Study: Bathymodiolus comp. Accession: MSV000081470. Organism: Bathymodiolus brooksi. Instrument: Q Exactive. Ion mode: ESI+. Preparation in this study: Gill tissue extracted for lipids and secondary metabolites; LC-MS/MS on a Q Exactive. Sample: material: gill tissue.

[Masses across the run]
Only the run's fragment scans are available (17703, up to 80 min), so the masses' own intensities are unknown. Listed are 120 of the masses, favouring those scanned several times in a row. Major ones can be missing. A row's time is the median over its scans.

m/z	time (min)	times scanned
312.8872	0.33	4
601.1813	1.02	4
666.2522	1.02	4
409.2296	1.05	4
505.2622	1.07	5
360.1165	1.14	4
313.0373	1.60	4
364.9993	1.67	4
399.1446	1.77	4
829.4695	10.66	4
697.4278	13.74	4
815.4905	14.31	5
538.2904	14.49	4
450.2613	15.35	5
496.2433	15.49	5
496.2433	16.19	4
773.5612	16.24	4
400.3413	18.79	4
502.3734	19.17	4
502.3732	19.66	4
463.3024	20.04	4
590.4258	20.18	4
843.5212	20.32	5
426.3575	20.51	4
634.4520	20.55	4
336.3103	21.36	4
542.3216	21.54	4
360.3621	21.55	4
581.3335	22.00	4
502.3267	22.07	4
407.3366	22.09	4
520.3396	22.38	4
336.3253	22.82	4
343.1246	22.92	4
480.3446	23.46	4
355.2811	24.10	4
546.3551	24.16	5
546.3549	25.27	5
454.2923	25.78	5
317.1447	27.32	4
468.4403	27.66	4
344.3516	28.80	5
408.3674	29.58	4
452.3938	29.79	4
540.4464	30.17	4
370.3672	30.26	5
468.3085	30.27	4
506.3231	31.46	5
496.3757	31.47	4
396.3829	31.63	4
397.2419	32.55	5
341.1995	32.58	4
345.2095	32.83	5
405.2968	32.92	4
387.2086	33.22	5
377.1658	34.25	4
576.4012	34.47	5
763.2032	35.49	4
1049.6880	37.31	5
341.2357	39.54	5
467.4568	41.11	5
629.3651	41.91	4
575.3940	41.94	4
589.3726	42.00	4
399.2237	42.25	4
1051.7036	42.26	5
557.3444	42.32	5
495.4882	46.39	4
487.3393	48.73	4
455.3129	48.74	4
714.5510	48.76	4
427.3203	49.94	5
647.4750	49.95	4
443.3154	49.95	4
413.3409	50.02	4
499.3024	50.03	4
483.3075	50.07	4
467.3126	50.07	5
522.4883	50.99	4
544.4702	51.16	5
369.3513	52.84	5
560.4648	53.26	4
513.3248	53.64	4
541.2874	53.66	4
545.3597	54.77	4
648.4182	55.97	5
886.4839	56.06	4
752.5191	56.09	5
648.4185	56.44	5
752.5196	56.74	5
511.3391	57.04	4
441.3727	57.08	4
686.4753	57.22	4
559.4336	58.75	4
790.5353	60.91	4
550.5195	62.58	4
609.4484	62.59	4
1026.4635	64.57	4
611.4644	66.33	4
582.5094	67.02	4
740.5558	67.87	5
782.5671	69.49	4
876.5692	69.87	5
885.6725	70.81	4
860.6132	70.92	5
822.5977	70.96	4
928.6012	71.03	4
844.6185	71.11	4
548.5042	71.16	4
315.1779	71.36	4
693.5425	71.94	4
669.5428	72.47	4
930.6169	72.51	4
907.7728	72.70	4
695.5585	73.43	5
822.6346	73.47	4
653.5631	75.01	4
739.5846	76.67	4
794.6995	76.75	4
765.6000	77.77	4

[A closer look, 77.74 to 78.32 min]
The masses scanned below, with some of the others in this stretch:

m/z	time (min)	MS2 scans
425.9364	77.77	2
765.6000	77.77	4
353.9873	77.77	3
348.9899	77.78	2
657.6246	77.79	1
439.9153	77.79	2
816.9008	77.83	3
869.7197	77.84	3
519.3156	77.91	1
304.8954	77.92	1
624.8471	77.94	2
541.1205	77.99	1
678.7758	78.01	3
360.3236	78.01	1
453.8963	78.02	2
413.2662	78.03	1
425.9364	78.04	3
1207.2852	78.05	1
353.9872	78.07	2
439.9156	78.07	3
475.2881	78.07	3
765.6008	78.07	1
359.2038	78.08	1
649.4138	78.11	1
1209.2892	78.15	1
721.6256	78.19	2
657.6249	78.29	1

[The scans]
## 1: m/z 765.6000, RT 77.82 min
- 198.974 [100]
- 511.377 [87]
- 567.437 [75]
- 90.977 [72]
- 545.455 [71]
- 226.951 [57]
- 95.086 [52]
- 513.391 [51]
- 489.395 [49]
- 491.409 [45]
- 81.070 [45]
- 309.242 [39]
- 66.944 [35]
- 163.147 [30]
Fragments with one fitting formula: 95.086 C7H11+, 81.070 C6H9+.

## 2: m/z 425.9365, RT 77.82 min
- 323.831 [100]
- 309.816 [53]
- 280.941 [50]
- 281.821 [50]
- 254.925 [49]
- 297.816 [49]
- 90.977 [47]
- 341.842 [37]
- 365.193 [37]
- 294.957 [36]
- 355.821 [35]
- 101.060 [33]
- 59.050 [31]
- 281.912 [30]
Likely inorganic or metal-containing ion. Estimated probability 0.80.

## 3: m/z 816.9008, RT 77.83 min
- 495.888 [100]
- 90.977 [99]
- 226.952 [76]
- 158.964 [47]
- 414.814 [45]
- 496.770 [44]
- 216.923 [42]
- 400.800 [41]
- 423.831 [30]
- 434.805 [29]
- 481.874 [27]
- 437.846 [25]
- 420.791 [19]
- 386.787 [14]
No confident match or formula.

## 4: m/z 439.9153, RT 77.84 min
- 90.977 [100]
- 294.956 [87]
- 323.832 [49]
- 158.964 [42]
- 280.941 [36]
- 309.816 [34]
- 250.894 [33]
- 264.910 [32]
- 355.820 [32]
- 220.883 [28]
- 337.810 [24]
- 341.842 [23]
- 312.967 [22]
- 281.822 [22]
Likely inorganic or metal-containing ion. Estimated probability 0.80.

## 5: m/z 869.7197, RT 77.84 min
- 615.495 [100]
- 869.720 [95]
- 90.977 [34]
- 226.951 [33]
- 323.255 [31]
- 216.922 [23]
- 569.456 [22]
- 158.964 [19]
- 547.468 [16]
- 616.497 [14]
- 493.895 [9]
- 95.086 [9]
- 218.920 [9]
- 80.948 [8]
Ion formula probably C53H98NaO7+. Another ion of the same compound would help confirm this.

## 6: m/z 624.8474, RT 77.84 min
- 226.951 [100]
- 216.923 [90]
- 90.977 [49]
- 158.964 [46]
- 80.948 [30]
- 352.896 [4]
Likely inorganic or metal-containing ion. Estimated probability 0.80.

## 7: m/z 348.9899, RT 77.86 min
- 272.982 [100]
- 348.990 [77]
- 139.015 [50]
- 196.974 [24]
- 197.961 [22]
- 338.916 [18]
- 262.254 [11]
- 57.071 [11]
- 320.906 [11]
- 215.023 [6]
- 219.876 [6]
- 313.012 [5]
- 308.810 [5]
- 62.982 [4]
Tentatively Tris(1-chloro-2-propyl)phosphate, CC(CCl)OP(=O)(OC(C)CCl)OC(C)CCl (C9H18Cl3O4P, [M+Na]+).

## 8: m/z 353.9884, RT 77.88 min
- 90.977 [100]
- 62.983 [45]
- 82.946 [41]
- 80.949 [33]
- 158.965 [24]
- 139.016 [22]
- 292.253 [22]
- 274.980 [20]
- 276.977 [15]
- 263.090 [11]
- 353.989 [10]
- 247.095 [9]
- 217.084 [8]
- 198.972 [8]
Likely inorganic or metal-containing ion. Estimated probability 0.80.

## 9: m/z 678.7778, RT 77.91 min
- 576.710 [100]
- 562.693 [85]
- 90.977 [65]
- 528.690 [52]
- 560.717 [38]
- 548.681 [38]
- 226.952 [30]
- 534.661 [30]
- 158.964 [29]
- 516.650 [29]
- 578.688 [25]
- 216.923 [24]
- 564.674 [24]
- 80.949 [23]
Likely inorganic or metal-containing ion. Estimated probability 0.80.

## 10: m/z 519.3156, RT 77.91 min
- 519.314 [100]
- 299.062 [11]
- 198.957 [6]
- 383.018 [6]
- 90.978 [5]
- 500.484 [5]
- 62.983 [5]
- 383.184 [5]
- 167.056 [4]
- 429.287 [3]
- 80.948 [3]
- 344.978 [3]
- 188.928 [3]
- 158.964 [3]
No confident match or formula.

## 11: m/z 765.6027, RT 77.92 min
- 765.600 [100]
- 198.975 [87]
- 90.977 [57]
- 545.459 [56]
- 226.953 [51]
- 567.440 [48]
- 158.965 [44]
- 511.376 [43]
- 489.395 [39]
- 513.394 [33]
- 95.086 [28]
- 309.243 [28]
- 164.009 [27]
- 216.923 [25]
Ion formula probably C47H82NaO6+. Estimated probability 0.36.
Assigned peaks:
95.086 C7H11+
164.009 C6H5NaO4+•
309.243 C19H33O3+
489.395 C31H53O4+
511.376 C31H52NaO4+
545.459 C35H61O4+
567.440 C35H60NaO4+
765.600 C47H82NaO6+ (precursor)

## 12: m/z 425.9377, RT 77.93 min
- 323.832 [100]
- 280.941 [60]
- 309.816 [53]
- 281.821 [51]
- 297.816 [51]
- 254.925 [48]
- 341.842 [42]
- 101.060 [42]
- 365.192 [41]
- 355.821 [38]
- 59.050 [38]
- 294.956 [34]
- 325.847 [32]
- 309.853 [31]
Likely inorganic or metal-containing ion. Estimated probability 0.80.

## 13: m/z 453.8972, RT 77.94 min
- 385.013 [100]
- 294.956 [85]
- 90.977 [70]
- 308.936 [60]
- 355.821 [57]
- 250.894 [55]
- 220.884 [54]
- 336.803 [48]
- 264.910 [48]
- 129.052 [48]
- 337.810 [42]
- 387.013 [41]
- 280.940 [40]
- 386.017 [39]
Likely inorganic or metal-containing ion. Estimated probability 0.80.

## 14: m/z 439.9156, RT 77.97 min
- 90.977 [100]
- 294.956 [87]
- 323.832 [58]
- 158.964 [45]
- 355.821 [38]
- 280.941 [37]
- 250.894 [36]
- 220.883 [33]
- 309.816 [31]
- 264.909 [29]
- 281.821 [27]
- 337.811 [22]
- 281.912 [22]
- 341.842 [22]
Likely inorganic or metal-containing ion. Estimated probability 0.80.

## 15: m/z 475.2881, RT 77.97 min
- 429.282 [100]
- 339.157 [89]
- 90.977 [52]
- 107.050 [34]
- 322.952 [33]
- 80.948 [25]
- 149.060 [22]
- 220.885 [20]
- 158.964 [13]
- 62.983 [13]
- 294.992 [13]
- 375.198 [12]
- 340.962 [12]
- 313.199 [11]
Fragments with one fitting formula: 107.050 C7H7O+.

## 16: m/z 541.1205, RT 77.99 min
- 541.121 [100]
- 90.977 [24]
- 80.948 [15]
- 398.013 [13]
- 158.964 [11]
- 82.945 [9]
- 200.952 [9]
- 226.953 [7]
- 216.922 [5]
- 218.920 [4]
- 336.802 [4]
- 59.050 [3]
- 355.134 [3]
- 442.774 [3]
Fragments with one fitting formula: 59.050 C3H7O+.

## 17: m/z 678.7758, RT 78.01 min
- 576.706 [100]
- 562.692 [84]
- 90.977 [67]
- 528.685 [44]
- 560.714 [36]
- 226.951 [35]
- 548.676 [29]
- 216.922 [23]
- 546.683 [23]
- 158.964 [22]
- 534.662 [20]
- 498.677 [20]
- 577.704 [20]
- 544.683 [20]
Likely inorganic or metal-containing ion. Estimated probability 0.80.

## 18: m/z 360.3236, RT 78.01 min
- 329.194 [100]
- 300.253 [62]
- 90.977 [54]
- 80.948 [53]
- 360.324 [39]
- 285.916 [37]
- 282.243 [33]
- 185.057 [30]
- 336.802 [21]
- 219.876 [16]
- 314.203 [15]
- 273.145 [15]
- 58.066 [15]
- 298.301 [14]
No confident match or formula.

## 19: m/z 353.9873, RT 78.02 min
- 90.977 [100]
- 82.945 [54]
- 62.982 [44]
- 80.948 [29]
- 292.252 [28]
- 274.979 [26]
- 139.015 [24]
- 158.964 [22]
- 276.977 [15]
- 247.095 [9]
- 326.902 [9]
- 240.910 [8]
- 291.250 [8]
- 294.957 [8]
Likely inorganic or metal-containing ion. Estimated probability 0.80.

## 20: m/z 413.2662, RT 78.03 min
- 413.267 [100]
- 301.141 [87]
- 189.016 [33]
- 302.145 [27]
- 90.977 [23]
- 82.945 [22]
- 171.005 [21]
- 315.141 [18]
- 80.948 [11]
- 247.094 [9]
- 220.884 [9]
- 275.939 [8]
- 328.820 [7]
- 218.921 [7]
[M+Na]+ of C24H38O4; a weak lead is Diisooctyl phthalate, CC(C)CCCCCOC(=O)c1ccccc1C(=O)OCCCCCC(C)C or something close to it. Estimated probability 0.56. Likely class: Benzene and substituted derivatives.
Candidates for C24H38O4 [M+Na]+, with the chance of each:
28% Diisooctyl phthalate, CC(C)CCCCCOC(=O)c1ccccc1C(=O)OCCCCCC(C)C
20% Dioctyl Phthalate, CCCCCCCCOC(=O)c1ccccc1C(=O)OCCCCCCCC
4% CCCCCCC(C)OC(=O)c1ccccc1C(=O)OC(C)CCCCCC
4% 2-O-(2-ethylhexyl) 1-O-octyl benzene-1,2-dicarboxylate, CCCCCCCCOC(=O)c1ccccc1C(=O)OCC(CC)CCCC
44% something else
Assigned peaks:
189.016 C8H6NaO4+
247.094 C12H16NaO4+
301.141 C16H22NaO4+
413.267 C24H38NaO4+ (precursor)

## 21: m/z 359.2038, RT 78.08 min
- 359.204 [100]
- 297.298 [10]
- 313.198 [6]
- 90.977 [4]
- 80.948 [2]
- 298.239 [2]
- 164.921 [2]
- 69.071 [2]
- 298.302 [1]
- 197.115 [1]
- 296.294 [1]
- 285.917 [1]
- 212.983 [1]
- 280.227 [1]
Mass differences fit CH2O2 to 313.198. Fragments with one fitting formula: 69.071 C5H9+.

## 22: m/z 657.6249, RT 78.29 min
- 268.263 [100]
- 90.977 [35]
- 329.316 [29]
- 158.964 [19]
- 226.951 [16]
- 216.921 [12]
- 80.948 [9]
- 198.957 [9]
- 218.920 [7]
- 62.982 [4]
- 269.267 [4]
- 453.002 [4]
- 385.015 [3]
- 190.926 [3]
Ion formula probably C38H81N4O4+.

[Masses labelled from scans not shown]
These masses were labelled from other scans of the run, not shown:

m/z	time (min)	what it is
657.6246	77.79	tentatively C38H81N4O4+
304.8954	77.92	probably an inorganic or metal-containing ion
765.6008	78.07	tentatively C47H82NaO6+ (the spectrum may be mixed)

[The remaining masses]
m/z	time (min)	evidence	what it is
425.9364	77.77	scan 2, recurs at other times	probably an inorganic or metal-containing ion (perhaps background, or a peak's tail)
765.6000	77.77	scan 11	tentatively C47H82NaO6+
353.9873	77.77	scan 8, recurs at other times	probably an inorganic or metal-containing ion (perhaps background, or a peak's tail)
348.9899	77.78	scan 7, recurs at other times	tentatively Tris(1-chloro-2-propyl)phosphate, C9H18Cl3O4P [M+Na]+, usually a lab contaminant (perhaps background, or a peak's tail)
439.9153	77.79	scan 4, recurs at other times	probably an inorganic or metal-containing ion (perhaps background, or a peak's tail)
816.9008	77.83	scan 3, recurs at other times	unknown (perhaps background, or a peak's tail)
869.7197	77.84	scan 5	tentatively C53H98NaO7+
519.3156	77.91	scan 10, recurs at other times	unknown (perhaps background, or a peak's tail)
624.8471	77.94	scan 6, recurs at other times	probably an inorganic or metal-containing ion (perhaps background, or a peak's tail)
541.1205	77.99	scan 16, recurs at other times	unknown (perhaps background, or a peak's tail)
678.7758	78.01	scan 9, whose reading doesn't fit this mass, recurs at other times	unknown (perhaps background, or a peak's tail)
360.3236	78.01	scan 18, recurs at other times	unknown (perhaps background, or a peak's tail)
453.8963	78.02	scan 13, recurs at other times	probably an inorganic or metal-containing ion (perhaps background, or a peak's tail)
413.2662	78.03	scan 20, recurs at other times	tentatively Diisooctyl phthalate or an isomer, C24H38O4 [M+Na]+, usually a lab contaminant (perhaps background, or a peak's tail)
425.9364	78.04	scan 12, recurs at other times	probably an inorganic or metal-containing ion (perhaps background, or a peak's tail)
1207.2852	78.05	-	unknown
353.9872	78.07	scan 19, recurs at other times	probably an inorganic or metal-containing ion (perhaps background, or a peak's tail)
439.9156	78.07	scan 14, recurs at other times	probably an inorganic or metal-containing ion (perhaps background, or a peak's tail)
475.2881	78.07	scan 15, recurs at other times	unknown (perhaps background, or a peak's tail)
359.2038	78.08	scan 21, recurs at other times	unknown (perhaps background, or a peak's tail)
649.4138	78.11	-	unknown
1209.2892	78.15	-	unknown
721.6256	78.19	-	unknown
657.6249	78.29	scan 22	tentatively C38H81N4O4+